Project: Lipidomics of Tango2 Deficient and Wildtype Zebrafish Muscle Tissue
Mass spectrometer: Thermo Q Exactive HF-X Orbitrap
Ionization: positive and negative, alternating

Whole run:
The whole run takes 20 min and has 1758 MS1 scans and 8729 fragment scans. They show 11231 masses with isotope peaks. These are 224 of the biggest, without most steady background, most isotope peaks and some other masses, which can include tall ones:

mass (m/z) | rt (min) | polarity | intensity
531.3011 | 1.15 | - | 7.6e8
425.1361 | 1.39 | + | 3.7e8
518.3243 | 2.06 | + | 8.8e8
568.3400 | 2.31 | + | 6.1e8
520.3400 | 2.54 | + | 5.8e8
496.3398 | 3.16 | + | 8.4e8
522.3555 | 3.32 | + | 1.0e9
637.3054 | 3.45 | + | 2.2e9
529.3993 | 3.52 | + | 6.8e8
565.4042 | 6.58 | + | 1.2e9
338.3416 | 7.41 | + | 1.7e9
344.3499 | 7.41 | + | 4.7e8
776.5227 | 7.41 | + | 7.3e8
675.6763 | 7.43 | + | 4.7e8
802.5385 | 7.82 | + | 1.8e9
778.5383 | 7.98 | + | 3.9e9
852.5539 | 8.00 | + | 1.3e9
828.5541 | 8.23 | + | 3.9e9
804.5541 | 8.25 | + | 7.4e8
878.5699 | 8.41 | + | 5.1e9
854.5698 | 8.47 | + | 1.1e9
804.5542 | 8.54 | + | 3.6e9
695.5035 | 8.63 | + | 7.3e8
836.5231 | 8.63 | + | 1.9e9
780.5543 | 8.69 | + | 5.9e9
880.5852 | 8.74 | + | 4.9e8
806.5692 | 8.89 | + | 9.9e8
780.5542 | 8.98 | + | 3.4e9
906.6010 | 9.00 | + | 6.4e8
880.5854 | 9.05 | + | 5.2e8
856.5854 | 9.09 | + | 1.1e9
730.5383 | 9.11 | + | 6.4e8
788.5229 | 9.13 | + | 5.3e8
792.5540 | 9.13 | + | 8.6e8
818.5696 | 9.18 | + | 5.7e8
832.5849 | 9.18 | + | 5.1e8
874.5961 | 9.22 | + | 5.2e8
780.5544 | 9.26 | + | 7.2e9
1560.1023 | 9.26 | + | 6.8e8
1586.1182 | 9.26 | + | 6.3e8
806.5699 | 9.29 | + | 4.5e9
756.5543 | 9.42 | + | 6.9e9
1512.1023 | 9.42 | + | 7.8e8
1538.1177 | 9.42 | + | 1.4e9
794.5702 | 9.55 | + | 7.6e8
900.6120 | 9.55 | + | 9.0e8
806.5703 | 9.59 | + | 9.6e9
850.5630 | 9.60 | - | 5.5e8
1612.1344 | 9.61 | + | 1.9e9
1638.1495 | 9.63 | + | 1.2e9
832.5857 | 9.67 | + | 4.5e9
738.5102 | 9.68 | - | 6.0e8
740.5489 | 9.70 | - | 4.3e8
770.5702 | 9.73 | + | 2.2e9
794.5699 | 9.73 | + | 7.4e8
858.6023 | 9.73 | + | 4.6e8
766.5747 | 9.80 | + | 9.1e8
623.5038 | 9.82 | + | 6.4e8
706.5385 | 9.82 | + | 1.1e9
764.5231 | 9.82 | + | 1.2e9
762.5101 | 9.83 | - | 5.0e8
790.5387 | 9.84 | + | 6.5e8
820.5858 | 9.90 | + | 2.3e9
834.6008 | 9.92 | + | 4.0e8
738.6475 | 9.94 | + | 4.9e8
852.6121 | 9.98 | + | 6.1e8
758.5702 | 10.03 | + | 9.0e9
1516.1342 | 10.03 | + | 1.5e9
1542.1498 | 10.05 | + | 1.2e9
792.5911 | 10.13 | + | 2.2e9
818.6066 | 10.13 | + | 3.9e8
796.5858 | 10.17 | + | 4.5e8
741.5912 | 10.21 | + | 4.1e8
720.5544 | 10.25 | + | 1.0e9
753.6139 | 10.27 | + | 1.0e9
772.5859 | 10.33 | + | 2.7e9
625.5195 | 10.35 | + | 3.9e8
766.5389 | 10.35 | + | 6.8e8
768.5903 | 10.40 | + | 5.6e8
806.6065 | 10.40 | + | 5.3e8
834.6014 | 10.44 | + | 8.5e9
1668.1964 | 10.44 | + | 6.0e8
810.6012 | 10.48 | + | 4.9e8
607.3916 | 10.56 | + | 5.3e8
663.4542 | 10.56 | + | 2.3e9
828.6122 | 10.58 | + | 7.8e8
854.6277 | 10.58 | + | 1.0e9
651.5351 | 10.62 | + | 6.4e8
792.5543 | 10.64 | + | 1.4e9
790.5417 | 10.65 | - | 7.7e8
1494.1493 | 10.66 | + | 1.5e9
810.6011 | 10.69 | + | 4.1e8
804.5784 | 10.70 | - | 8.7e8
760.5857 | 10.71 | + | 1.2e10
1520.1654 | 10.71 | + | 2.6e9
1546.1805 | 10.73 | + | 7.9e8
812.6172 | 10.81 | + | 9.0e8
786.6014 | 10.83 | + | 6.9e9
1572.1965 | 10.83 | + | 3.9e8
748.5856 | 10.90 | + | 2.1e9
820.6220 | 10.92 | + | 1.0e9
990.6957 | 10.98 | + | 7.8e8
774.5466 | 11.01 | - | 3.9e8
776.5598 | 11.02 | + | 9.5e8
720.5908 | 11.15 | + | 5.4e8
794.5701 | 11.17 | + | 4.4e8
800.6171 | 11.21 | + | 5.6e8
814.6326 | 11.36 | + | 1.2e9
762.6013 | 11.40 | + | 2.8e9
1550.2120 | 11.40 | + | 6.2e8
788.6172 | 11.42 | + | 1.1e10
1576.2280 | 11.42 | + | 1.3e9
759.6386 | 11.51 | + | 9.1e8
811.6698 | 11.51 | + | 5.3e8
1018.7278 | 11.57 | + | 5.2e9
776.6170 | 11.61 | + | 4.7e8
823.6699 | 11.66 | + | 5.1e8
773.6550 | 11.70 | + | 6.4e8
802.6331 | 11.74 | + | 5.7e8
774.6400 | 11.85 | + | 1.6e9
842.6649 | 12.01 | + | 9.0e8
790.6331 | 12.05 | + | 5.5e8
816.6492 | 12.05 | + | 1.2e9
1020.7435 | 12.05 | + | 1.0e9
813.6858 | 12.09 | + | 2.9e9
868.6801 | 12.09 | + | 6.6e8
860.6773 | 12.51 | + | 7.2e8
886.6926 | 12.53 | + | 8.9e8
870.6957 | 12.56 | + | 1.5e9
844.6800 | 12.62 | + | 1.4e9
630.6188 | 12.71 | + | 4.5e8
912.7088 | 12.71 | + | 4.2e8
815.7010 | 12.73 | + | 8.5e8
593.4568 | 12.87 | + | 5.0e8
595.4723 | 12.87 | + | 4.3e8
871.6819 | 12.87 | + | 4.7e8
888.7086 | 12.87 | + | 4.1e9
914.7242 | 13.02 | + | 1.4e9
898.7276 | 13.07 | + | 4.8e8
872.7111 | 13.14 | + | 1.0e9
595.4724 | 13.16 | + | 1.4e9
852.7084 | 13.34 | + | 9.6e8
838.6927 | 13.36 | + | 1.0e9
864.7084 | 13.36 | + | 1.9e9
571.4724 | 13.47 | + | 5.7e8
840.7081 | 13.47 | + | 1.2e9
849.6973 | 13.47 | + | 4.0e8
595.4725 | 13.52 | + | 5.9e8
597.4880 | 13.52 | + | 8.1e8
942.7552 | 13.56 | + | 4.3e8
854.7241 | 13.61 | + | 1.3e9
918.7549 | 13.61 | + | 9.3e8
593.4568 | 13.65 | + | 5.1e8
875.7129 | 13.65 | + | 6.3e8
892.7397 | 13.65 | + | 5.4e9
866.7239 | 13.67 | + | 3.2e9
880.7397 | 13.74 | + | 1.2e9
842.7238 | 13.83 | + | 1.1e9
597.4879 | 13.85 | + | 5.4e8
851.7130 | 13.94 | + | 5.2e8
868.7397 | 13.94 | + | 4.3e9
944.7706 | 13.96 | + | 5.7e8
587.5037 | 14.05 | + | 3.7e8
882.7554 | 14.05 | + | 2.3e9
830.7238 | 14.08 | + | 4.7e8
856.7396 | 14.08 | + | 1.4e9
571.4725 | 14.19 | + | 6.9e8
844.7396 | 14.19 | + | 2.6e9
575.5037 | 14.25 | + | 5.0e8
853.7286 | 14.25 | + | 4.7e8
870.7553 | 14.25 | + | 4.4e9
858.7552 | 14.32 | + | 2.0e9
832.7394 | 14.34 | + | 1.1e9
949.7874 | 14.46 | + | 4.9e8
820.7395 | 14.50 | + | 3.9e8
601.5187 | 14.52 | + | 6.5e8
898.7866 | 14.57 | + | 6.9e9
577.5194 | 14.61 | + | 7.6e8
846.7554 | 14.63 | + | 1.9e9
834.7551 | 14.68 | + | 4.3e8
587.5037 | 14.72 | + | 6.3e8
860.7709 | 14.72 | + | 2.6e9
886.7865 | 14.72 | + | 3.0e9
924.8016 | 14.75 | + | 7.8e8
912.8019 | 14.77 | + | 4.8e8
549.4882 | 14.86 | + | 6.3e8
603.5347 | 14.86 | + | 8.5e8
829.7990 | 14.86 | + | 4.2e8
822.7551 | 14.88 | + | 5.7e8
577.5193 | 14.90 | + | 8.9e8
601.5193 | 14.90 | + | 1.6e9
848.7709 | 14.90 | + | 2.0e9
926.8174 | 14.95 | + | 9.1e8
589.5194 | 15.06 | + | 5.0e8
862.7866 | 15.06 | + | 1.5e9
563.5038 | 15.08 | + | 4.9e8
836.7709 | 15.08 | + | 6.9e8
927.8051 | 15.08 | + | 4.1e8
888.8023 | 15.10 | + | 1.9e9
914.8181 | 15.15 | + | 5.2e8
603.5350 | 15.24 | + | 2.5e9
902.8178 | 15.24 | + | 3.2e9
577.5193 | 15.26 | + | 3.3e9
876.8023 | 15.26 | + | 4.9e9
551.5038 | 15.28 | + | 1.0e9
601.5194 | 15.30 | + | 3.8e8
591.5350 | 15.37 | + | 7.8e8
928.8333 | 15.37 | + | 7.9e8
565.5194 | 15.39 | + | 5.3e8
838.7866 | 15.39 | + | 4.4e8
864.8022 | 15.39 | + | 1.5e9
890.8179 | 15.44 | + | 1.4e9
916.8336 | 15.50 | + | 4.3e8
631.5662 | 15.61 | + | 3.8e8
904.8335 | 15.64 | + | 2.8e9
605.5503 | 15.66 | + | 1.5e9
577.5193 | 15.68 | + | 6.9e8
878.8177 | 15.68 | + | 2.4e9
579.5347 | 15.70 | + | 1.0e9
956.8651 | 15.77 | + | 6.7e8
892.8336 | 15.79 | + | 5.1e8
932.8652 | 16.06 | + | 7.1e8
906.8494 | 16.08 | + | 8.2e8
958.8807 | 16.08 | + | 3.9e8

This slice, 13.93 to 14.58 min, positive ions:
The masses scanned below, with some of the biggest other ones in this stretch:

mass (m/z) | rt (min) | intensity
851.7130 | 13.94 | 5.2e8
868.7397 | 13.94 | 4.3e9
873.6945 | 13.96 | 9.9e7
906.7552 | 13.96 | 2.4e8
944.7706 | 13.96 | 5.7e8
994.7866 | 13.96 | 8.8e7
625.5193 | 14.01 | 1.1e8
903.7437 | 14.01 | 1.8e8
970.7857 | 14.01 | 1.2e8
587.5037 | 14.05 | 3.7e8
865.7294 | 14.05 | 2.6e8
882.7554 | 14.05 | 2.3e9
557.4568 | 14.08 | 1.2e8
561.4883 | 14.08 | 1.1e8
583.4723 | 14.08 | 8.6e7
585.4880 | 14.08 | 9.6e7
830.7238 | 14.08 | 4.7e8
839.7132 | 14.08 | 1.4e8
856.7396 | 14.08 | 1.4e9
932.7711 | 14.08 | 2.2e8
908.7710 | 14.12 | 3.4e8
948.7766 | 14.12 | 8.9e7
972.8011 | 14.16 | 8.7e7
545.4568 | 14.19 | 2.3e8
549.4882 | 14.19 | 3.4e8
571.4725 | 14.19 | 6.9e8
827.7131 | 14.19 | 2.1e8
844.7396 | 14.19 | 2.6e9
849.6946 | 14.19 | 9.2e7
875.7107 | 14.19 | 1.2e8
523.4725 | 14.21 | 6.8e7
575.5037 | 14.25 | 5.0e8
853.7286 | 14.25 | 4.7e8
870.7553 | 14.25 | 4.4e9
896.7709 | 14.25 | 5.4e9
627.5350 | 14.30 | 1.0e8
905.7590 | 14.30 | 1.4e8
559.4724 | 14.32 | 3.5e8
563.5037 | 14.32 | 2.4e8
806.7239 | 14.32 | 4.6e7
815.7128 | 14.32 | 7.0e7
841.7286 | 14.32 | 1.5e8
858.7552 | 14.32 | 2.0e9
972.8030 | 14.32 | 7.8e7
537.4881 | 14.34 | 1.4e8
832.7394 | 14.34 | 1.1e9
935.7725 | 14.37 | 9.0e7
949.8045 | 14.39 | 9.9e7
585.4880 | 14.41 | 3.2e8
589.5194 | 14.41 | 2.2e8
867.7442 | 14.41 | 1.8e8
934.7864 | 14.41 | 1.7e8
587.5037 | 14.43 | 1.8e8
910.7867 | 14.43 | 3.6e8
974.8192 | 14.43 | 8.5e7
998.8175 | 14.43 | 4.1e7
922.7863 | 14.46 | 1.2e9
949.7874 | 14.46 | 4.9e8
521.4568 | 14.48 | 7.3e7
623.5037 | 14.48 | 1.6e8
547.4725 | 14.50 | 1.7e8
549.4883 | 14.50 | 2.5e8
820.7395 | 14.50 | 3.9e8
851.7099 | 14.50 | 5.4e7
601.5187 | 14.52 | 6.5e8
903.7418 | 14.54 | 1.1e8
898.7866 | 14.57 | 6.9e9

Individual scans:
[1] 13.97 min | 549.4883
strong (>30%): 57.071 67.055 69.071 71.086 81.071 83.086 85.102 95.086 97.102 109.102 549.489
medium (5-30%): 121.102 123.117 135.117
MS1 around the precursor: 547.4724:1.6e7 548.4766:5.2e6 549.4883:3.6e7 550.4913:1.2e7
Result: Ion formula C35H65O4+; adduct and structure open. Estimated probability 1.00. Class: Glycerolipids.
Assigned peaks:
- 57.071 = C4H9+
- 67.055 = C5H7+
- 69.071 = C5H9+
- 71.086 = C5H11+
- 81.071 = C6H9+
- 83.086 = C6H11+
- 85.102 = C6H13+
- 95.086 = C7H11+
- 97.102 = C7H13+
- 109.102 = C8H13+
- 121.102 = C9H13+
- 123.117 = C9H15+
- 135.117 = C10H15+
- 549.489 = precursor

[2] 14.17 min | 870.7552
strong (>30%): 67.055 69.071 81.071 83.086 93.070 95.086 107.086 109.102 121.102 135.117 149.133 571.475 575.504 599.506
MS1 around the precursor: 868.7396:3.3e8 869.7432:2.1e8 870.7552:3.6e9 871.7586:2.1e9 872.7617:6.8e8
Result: triacylglycerol; TG 52:5; C55H96O6; [M+NH4]+. Only the total of carbons and double bonds is known.
Assigned peaks:
- 67.055 = C5H7+
- 69.071 = C5H9+
- 81.071 = C6H9+
- 83.086 = C6H11+
- 93.070 = C7H9+
- 95.086 = C7H11+
- 107.086 = C8H11+
- 109.102 = C8H13+
- 121.102 = C9H13+
- 135.117 = C10H15+
- 149.133 = C11H17+
- 571.475 = C37H63O4+
- 575.504 = C37H67O4+
- 599.506 = C39H67O4+

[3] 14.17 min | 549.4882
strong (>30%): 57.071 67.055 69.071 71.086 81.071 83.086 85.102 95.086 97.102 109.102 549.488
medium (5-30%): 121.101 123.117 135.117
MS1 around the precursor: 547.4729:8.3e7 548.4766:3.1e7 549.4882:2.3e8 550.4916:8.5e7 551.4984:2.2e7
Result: Ion formula C35H65O4+; adduct and structure open. Estimated probability 1.00. Class: Glycerolipids.
Assigned peaks:
- 57.071 = C4H9+
- 67.055 = C5H7+
- 69.071 = C5H9+
- 71.086 = C5H11+
- 81.071 = C6H9+
- 83.086 = C6H11+
- 85.102 = C6H13+
- 95.086 = C7H11+
- 97.102 = C7H13+
- 109.102 = C8H13+
- 121.101 = C9H13+
- 123.117 = C9H15+
- 135.117 = C10H15+
- 549.488 = precursor

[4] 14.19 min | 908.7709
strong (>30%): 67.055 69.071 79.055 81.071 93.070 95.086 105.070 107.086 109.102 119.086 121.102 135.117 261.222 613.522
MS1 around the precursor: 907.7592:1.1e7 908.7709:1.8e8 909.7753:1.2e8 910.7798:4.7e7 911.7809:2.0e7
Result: Lipid: TG 55:7 (C58H98O6, [M+NH4]+).
Assigned peaks:
- 67.055 = C5H7+
- 69.071 = C5H9+
- 79.055 = C6H7+
- 81.071 = C6H9+
- 93.070 = C7H9+
- 95.086 = C7H11+
- 105.070 = C8H9+
- 107.086 = C8H11+
- 109.102 = C8H13+
- 119.086 = C9H11+
- 121.102 = C9H13+
- 135.117 = C10H15+
- 261.222 = C18H29O+
- 613.522 = C40H69O4+

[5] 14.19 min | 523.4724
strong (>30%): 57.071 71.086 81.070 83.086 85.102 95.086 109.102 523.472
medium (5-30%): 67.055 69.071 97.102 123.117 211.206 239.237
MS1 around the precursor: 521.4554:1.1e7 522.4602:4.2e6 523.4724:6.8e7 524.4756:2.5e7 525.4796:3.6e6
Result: Ion formula C33H63O4+; adduct and structure open. Estimated probability 1.00.
Assigned peaks:
- 57.071 = C4H9+
- 67.055 = C5H7+
- 69.071 = C5H9+
- 71.086 = C5H11+
- 81.070 = C6H9+
- 83.086 = C6H11+
- 85.102 = C6H13+
- 95.086 = C7H11+
- 97.102 = C7H13+
- 109.102 = C8H13+
- 123.117 = C9H15+
- 211.206 = C14H27O+
- 239.237 = C16H31O+
- 523.472 = precursor

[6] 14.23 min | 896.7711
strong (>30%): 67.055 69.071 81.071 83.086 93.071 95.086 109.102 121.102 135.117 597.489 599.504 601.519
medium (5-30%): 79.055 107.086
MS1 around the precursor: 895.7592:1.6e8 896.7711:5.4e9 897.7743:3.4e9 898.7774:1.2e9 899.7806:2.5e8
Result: triacylglycerol; TG 54:6; C57H98O6; [M+NH4]+.
Assigned peaks:
- 67.055 = C5H7+
- 69.071 = C5H9+
- 79.055 = C6H7+
- 81.071 = C6H9+
- 83.086 = C6H11+
- 93.071 = C7H9+
- 95.086 = C7H11+
- 107.086 = C8H11+
- 109.102 = C8H13+
- 121.102 = C9H13+
- 135.117 = C10H15+
- 597.489 = C39H65O4+
- 599.504 = C39H67O4+
- 601.519 = C39H69O4+

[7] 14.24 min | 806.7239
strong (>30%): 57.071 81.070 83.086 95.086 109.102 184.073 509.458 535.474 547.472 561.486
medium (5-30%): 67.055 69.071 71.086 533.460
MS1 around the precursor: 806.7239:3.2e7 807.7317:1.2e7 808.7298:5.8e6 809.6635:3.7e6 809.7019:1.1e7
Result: Level 3: TG 47:2 | C50H92O6 | [M+NH4]+.
Assigned peaks:
- 57.071 = C4H9+
- 67.055 = C5H7+
- 69.071 = C5H9+
- 71.086 = C5H11+
- 81.070 = C6H9+
- 83.086 = C6H11+
- 95.086 = C7H11+
- 109.102 = C8H13+
- 509.458 = C32H61O4+
- 533.460 = C34H61O4+
- 535.474 = C34H63O4+

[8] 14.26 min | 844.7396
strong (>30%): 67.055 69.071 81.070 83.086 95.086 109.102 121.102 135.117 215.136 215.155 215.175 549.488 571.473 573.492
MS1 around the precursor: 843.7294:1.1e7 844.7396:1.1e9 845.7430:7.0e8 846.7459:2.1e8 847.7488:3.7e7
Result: triacylglycerol; TG 50:4; C53H94O6; [M+NH4]+.
Assigned peaks:
- 67.055 = C5H7+
- 69.071 = C5H9+
- 81.070 = C6H9+
- 83.086 = C6H11+
- 95.086 = C7H11+
- 109.102 = C8H13+
- 121.102 = C9H13+
- 135.117 = C10H15+
- 549.488 = C35H65O4+
- 571.473 = C37H63O4+
- 573.492 = C37H65O4+

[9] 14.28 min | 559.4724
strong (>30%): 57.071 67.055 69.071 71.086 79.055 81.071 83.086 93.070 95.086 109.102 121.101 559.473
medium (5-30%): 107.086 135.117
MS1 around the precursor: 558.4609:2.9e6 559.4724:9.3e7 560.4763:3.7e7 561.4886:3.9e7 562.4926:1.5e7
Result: Ion formula C34H64NaO4+; adduct and structure open. This ion alone may not settle the call. Estimated probability 0.95.
Assigned peaks:
- 57.071 = C4H9+
- 67.055 = C5H7+
- 69.071 = C5H9+
- 71.086 = C5H11+
- 79.055 = C6H7+
- 81.071 = C6H9+
- 83.086 = C6H11+
- 93.070 = C7H9+
- 95.086 = C7H11+
- 107.086 = C8H11+
- 109.102 = C8H13+
- 121.101 = C9H13+
- 135.117 = C10H15+
- 559.473 = precursor

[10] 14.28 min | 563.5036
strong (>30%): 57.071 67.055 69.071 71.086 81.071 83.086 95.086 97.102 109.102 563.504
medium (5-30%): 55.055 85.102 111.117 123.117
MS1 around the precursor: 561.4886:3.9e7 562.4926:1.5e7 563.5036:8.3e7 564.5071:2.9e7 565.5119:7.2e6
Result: Ion formula C36H67O4+; adduct and structure open. Estimated probability 0.99. Class: Glycerolipids.
Assigned peaks:
- 55.055 = C4H7+
- 57.071 = C4H9+
- 67.055 = C5H7+
- 69.071 = C5H9+
- 71.086 = C5H11+
- 81.071 = C6H9+
- 83.086 = C6H11+
- 85.102 = C6H13+
- 95.086 = C7H11+
- 97.102 = C7H13+
- 109.102 = C8H13+
- 111.117 = C8H15+
- 123.117 = C9H15+
- 563.504 = precursor

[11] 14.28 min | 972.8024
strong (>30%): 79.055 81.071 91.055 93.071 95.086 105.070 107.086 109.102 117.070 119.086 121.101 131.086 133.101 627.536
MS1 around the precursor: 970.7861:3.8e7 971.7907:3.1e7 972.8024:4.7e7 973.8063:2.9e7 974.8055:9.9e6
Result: Tentative composition C63H106NO6+.
Assigned peaks:
- 79.055 = C6H7+
- 81.071 = C6H9+
- 91.055 = C7H7+
- 93.071 = C7H9+
- 95.086 = C7H11+
- 105.070 = C8H9+
- 107.086 = C8H11+
- 109.102 = C8H13+
- 117.070 = C9H9+
- 119.086 = C9H11+
- 121.101 = C9H13+
- 131.086 = C10H11+
- 133.101 = C10H13+
- 627.536 = C41H71O4+

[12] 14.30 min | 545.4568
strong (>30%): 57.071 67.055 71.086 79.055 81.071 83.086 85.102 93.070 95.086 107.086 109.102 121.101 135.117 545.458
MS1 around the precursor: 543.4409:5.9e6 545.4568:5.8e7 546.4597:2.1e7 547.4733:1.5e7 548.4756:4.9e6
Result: Tentative composition C35H61O4+. Estimated probability 0.70.
Assigned peaks:
- 57.071 = C4H9+
- 67.055 = C5H7+
- 71.086 = C5H11+
- 79.055 = C6H7+
- 81.071 = C6H9+
- 83.086 = C6H11+
- 85.102 = C6H13+
- 93.070 = C7H9+
- 95.086 = C7H11+
- 107.086 = C8H11+
- 109.102 = C8H13+
- 121.101 = C9H13+
- 135.117 = C10H15+
- 545.458 = precursor

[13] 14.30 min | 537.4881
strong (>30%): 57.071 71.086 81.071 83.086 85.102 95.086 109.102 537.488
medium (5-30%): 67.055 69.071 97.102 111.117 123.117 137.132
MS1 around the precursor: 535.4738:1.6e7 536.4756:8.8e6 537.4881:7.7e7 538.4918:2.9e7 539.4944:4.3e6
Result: Ion formula C34H65O4+; adduct and structure open. Estimated probability 1.00. Class: Glycerolipids.
Assigned peaks:
- 57.071 = C4H9+
- 67.055 = C5H7+
- 69.071 = C5H9+
- 71.086 = C5H11+
- 81.071 = C6H9+
- 83.086 = C6H11+
- 85.102 = C6H13+
- 95.086 = C7H11+
- 97.102 = C7H13+
- 109.102 = C8H13+
- 111.117 = C8H15+
- 123.117 = C9H15+
- 137.132 = C10H17+
- 537.488 = precursor

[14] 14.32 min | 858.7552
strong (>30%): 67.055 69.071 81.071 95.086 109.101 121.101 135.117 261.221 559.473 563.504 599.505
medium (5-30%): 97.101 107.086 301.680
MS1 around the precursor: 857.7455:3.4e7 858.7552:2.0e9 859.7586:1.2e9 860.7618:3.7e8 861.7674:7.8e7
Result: [M+NH4]+ of TG 51:4, C54H96O6 (rule-based lipid annotation). Only the total of carbons and double bonds is known.
Assigned peaks:
- 67.055 = C5H7+
- 69.071 = C5H9+
- 81.071 = C6H9+
- 95.086 = C7H11+
- 97.101 = C7H13+
- 107.086 = C8H11+
- 109.101 = C8H13+
- 121.101 = C9H13+
- 135.117 = C10H15+
- 559.473 = C36H63O4+
- 563.504 = C36H67O4+
- 599.505 = C39H67O4+

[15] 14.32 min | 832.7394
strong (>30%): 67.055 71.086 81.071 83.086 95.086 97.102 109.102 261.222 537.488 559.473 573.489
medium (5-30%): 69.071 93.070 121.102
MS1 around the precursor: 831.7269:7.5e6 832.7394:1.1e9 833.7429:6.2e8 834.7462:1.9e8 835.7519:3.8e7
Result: Lipid: TG 49:3 (C52H94O6, [M+NH4]+). Only the total of carbons and double bonds is known.
Assigned peaks:
- 67.055 = C5H7+
- 69.071 = C5H9+
- 71.086 = C5H11+
- 81.071 = C6H9+
- 83.086 = C6H11+
- 93.070 = C7H9+
- 95.086 = C7H11+
- 97.102 = C7H13+
- 109.102 = C8H13+
- 121.102 = C9H13+
- 261.222 = C18H29O+
- 559.473 = C36H63O4+
- 573.489 = C37H65O4+

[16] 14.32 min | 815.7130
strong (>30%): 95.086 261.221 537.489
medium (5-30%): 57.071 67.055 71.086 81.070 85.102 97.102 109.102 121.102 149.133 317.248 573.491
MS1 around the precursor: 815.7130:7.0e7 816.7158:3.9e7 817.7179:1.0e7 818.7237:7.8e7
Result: Appears at about the same time as scan 15, and together they fit one molecule, C52H94O6, as [M+NH4]+ there and [M+H]+ here. The ion is then C52H95O6+.
Assigned peaks:
- 57.071 = C4H9+
- 67.055 = C5H7+
- 71.086 = C5H11+
- 81.070 = C6H9+
- 85.102 = C6H13+
- 95.086 = C7H11+
- 97.102 = C7H13+
- 109.102 = C8H13+
- 121.102 = C9H13+
- 149.133 = C11H17+
- 261.221 = C18H29O+
- 317.248 = C21H33O2+
- 537.489 = C34H65O4+
- 573.491 = C37H65O4+

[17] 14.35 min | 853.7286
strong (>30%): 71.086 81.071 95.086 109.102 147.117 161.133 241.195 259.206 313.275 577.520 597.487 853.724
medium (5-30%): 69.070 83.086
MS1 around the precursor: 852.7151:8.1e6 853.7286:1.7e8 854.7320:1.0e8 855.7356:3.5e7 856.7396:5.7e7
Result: Comes out with scan 2, and the two masses fit one molecule, C55H96O6, as [M+NH4]+ there and [M+H]+ here. The ion is then C55H97O6+.
Assigned peaks:
- 69.070 = C5H9+
- 71.086 = C5H11+
- 81.071 = C6H9+
- 83.086 = C6H11+
- 95.086 = C7H11+
- 109.102 = C8H13+
- 147.117 = C11H15+
- 161.133 = C12H17+
- 241.195 = C18H25+
- 259.206 = C18H27O+
- 313.275 = C19H37O3+
- 577.520 = C37H69O4+
- 853.724 = precursor

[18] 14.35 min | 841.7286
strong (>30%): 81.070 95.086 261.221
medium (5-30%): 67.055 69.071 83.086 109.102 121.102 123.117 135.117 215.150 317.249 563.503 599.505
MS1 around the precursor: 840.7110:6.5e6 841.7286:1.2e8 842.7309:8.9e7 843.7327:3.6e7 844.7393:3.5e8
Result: Elutes with scan 14, and together they fit one molecule, C54H96O6, as [M+NH4]+ there and [M+H]+ here. So this ion is probably C54H97O6+.
Assigned peaks:
- 67.055 = C5H7+
- 69.071 = C5H9+
- 81.070 = C6H9+
- 83.086 = C6H11+
- 95.086 = C7H11+
- 109.102 = C8H13+
- 121.102 = C9H13+
- 123.117 = C9H15+
- 135.117 = C10H15+
- 261.221 = C18H29O+
- 317.249 = C21H33O2+
- 599.505 = C39H67O4+

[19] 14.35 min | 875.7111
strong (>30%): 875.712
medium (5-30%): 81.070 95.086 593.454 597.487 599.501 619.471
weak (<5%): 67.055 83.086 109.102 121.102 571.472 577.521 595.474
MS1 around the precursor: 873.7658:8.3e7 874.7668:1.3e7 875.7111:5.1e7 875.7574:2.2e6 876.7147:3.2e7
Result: Tentative composition C55H96NaO6+.
Assigned peaks:
- 67.055 = C5H7+
- 81.070 = C6H9+
- 83.086 = C6H11+
- 95.086 = C7H11+
- 109.102 = C8H13+
- 121.102 = C9H13+
- 571.472 = C35H64NaO4+
- 597.487 = C37H66NaO4+
- 599.501 = C37H68NaO4+
- 619.471 = C39H64NaO4+
- 875.712 = precursor

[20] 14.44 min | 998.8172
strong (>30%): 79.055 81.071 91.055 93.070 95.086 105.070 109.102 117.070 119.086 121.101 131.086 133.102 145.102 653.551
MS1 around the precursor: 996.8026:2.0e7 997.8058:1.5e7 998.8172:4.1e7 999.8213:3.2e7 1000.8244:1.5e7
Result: Lipid: TG 62:11 (C65H104O6, [M+NH4]+).
Assigned peaks:
- 79.055 = C6H7+
- 81.071 = C6H9+
- 91.055 = C7H7+
- 93.070 = C7H9+
- 95.086 = C7H11+
- 105.070 = C8H9+
- 109.102 = C8H13+
- 117.070 = C9H9+
- 119.086 = C9H11+
- 121.101 = C9H13+
- 131.086 = C10H11+
- 133.102 = C10H13+
- 145.102 = C11H13+
- 653.551 = C43H73O4+

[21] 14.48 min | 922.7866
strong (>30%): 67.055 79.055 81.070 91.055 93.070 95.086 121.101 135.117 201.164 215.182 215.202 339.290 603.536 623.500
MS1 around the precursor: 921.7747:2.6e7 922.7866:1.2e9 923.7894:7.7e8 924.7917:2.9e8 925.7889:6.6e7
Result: Likely formula C59H100O6 ([M+NH4]+, ion C59H104NO6+). Estimated probability 0.99. Class: Glycerolipids.
Assigned peaks:
- 67.055 = C5H7+
- 79.055 = C6H7+
- 81.070 = C6H9+
- 91.055 = C7H7+
- 93.070 = C7H9+
- 95.086 = C7H11+
- 121.101 = C9H13+
- 135.117 = C10H15+
- 201.164 = C15H21+
- 215.202 = C13H27O2+
- 339.290 = C21H39O3+
- 603.536 = C39H71O4+

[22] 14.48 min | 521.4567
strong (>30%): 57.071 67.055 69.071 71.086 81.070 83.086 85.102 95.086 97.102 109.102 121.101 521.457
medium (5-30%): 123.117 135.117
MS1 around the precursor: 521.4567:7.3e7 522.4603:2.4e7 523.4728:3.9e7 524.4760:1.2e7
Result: Ion formula C33H61O4+; adduct and structure open. Estimated probability 0.99. Class: Glycerolipids.
Assigned peaks:
- 57.071 = C4H9+
- 67.055 = C5H7+
- 69.071 = C5H9+
- 71.086 = C5H11+
- 81.070 = C6H9+
- 83.086 = C6H11+
- 85.102 = C6H13+
- 95.086 = C7H11+
- 97.102 = C7H13+
- 109.102 = C8H13+
- 121.101 = C9H13+
- 123.117 = C9H15+
- 135.117 = C10H15+
- 521.457 = precursor

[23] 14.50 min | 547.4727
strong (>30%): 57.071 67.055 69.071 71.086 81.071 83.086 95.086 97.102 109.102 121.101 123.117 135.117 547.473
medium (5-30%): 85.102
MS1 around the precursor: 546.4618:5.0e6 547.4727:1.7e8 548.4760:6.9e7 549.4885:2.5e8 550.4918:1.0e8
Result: Ion formula C35H63O4+; adduct and structure open. Estimated probability 0.99. Class: Glycerolipids.
Assigned peaks:
- 57.071 = C4H9+
- 67.055 = C5H7+
- 69.071 = C5H9+
- 71.086 = C5H11+
- 81.071 = C6H9+
- 83.086 = C6H11+
- 85.102 = C6H13+
- 95.086 = C7H11+
- 97.102 = C7H13+
- 109.102 = C8H13+
- 121.101 = C9H13+
- 123.117 = C9H15+
- 135.117 = C10H15+
- 547.473 = precursor

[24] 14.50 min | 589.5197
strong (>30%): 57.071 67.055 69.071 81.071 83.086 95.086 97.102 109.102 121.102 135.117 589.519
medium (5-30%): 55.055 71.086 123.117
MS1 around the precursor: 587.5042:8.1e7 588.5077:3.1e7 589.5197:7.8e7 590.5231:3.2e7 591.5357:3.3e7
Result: Ion formula C38H69O4+; adduct and structure open. Estimated probability 0.99. Class: Glycerolipids.
Assigned peaks:
- 55.055 = C4H7+
- 57.071 = C4H9+
- 67.055 = C5H7+
- 69.071 = C5H9+
- 71.086 = C5H11+
- 81.071 = C6H9+
- 83.086 = C6H11+
- 95.086 = C7H11+
- 97.102 = C7H13+
- 109.102 = C8H13+
- 121.102 = C9H13+
- 123.117 = C9H15+
- 135.117 = C10H15+
- 589.519 = precursor

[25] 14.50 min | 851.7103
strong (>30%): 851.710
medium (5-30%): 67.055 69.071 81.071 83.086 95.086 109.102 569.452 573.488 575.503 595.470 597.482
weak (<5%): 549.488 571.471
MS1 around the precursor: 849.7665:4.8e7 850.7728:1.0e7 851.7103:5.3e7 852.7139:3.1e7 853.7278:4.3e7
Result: Ion formula C53H96NaO6+; adduct and structure open. Estimated probability 0.94. Class: Glycerolipids.
Assigned peaks:
- 67.055 = C5H7+
- 69.071 = C5H9+
- 81.071 = C6H9+
- 83.086 = C6H11+
- 95.086 = C7H11+
- 109.102 = C8H13+
- 549.488 = C33H66NaO4+
- 571.471 = C35H64NaO4+
- 575.503 = C35H68NaO4+
- 851.710 = precursor

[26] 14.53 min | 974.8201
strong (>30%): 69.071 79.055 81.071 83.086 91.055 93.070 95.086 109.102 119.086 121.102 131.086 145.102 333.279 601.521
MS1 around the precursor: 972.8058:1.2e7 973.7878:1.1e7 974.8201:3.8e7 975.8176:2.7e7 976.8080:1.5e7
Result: Lipid: TG 60:9 (C63H104O6, [M+NH4]+).
Assigned peaks:
- 69.071 = C5H9+
- 79.055 = C6H7+
- 81.071 = C6H9+
- 83.086 = C6H11+
- 91.055 = C7H7+
- 93.070 = C7H9+
- 95.086 = C7H11+
- 109.102 = C8H13+
- 119.086 = C9H11+
- 121.102 = C9H13+
- 131.086 = C10H11+
- 145.102 = C11H13+
- 333.279 = C22H37O2+
- 601.521 = C39H69O4+

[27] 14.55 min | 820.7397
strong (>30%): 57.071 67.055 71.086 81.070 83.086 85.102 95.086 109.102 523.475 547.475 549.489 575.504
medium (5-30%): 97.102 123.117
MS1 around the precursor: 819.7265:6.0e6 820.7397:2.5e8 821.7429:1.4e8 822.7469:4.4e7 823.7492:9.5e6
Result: triacylglycerol; TG 48:2; C51H94O6; [M+NH4]+.
Assigned peaks:
- 57.071 = C4H9+
- 67.055 = C5H7+
- 71.086 = C5H11+
- 81.070 = C6H9+
- 83.086 = C6H11+
- 85.102 = C6H13+
- 95.086 = C7H11+
- 97.102 = C7H13+
- 109.102 = C8H13+
- 123.117 = C9H15+
- 523.475 = C33H63O4+
- 547.475 = C35H63O4+
- 549.489 = C35H65O4+
- 575.504 = C37H67O4+

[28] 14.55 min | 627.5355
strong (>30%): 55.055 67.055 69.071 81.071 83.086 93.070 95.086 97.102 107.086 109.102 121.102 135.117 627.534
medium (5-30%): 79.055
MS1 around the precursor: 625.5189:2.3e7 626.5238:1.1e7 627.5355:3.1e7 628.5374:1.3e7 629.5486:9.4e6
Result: Likely formula C41H72O5 ([M+H-H2O]+, ion C41H71O4+). Estimated probability 0.87. Class: Glycerolipids.
Assigned peaks:
- 55.055 = C4H7+
- 67.055 = C5H7+
- 69.071 = C5H9+
- 79.055 = C6H7+
- 81.071 = C6H9+
- 83.086 = C6H11+
- 93.070 = C7H9+
- 95.086 = C7H11+
- 97.102 = C7H13+
- 107.086 = C8H11+
- 109.102 = C8H13+
- 121.102 = C9H13+
- 135.117 = C10H15+
- 627.534 = precursor

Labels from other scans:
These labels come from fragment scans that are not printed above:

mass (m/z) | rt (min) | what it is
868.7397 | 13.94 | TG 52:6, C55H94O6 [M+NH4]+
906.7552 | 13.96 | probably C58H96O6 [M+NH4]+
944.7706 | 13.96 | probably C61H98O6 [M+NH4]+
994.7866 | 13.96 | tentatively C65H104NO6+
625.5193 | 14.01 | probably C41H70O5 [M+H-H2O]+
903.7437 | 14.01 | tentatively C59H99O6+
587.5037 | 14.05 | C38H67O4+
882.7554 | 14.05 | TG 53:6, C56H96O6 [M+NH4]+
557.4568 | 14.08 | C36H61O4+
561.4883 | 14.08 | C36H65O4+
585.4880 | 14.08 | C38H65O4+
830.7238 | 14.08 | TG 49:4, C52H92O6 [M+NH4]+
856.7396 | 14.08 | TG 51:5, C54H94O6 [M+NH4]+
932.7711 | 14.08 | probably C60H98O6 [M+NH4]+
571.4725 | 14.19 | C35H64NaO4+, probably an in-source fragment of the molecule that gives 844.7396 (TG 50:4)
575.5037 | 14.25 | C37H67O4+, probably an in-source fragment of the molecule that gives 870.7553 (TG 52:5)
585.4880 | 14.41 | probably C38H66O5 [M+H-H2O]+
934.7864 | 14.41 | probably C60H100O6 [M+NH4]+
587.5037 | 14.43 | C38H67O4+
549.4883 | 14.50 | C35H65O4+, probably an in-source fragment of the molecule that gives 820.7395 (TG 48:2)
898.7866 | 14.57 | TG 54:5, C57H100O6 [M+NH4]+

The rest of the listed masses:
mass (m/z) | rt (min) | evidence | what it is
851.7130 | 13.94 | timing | probably [M+H]+ of the molecule that gives 868.7397 (TG 52:6)
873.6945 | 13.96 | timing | probably [M+Na]+ of the molecule that gives 868.7397 (TG 52:6)
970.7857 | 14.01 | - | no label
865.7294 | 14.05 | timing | probably [M+H]+ of the molecule that gives 882.7554 (TG 53:6)
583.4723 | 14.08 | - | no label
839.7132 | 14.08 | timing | probably [M+H]+ of the molecule that gives 856.7396 (TG 51:5)
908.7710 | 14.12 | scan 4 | TG 55:7, C58H98O6 [M+NH4]+
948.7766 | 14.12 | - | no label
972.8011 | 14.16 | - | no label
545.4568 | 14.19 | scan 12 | tentatively C35H61O4+
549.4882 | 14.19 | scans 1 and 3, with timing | C35H65O4+, probably an in-source fragment of the molecule that gives 844.7396 (TG 50:4)
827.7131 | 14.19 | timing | probably [M+H]+ of the molecule that gives 844.7396 (TG 50:4)
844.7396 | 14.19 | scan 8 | TG 50:4, C53H94O6 [M+NH4]+
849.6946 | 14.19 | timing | probably [M+Na]+ of the molecule that gives 844.7396 (TG 50:4)
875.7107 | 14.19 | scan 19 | tentatively C55H96NaO6+
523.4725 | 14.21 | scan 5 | C33H63O4+
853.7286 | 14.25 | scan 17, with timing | probably [M+H]+ of the molecule that gives 870.7553 (TG 52:5)
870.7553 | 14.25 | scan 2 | TG 52:5, C55H96O6 [M+NH4]+
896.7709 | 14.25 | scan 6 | TG 54:6, C57H98O6 [M+NH4]+
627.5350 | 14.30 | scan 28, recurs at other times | probably C41H72O5 [M+H-H2O]+ (perhaps background, or a peak's tail)
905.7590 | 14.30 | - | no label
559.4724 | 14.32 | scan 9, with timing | C34H64NaO4+, probably an in-source fragment of the molecule that gives 858.7552 (TG 51:4)
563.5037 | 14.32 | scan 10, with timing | C36H67O4+, probably an in-source fragment of the molecule that gives 858.7552 (TG 51:4)
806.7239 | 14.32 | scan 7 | TG 47:2, C50H92O6 [M+NH4]+
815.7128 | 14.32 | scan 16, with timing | probably [M+H]+ of the molecule that gives 832.7394 (TG 49:3)
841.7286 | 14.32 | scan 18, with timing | probably [M+H]+ of the molecule that gives 858.7552 (TG 51:4)
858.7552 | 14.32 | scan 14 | TG 51:4, C54H96O6 [M+NH4]+
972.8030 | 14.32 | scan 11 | tentatively C63H106NO6+
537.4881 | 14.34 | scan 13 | C34H65O4+
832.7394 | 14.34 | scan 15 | TG 49:3, C52H94O6 [M+NH4]+
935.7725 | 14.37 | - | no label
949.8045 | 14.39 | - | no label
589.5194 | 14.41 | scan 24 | C38H69O4+
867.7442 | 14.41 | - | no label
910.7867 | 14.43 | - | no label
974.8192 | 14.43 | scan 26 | TG 60:9, C63H104O6 [M+NH4]+
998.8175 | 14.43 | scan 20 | TG 62:11, C65H104O6 [M+NH4]+
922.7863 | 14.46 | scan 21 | probably C59H100O6 [M+NH4]+
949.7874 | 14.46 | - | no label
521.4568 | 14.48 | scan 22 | C33H61O4+
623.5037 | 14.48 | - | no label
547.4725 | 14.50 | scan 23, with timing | C35H63O4+, probably an in-source fragment of the molecule that gives 820.7395 (TG 48:2)
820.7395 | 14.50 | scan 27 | TG 48:2, C51H94O6 [M+NH4]+
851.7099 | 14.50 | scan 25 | C53H96NaO6+
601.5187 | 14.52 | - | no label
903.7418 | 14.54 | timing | probably [M+Na]+ of the molecule that gives 898.7866 (TG 54:5)

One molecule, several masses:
- At 13.94 min, 3 masses probably come from one molecule, TG 52:6 (C55H94O6): 868.7397 [M+NH4]+, 851.7130 [M+H]+ and 873.6945 [M+Na]+.
- At 14.05 min, 2 masses probably come from one molecule, TG 53:6 (C56H96O6): 882.7554 [M+NH4]+ and 865.7294 [M+H]+.
- At 14.08 min, 2 masses probably come from one molecule, TG 51:5 (C54H94O6): 856.7396 [M+NH4]+ and 839.7132 [M+H]+.
- At 14.19 min, 5 masses probably come from one molecule, TG 50:4 (C53H94O6): 844.7396 [M+NH4]+, 827.7131 [M+H]+, 849.6946 [M+Na]+, 549.4882 fragment and 571.4725 fragment.
- At 14.25 min, 3 masses probably come from one molecule, TG 52:5 (C55H96O6): 870.7553 [M+NH4]+, 853.7286 [M+H]+ and 575.5037 fragment.
- At 14.32 min, 4 masses probably come from one molecule, TG 51:4 (C54H96O6): 858.7552 [M+NH4]+, 841.7286 [M+H]+, 559.4724 fragment and 563.5037 fragment.
- At 14.34 min, 2 masses probably come from one molecule, TG 49:3 (C52H94O6): 832.7394 [M+NH4]+ and 815.7128 [M+H]+.
- At 14.50 min, 3 masses probably come from one molecule, TG 48:2 (C51H94O6): 820.7395 [M+NH4]+, 547.4725 fragment and 549.4883 fragment.
- At 14.57 min, 2 masses probably come from one molecule, TG 54:5 (C57H100O6): 898.7866 [M+NH4]+ and 903.7418 [M+Na]+.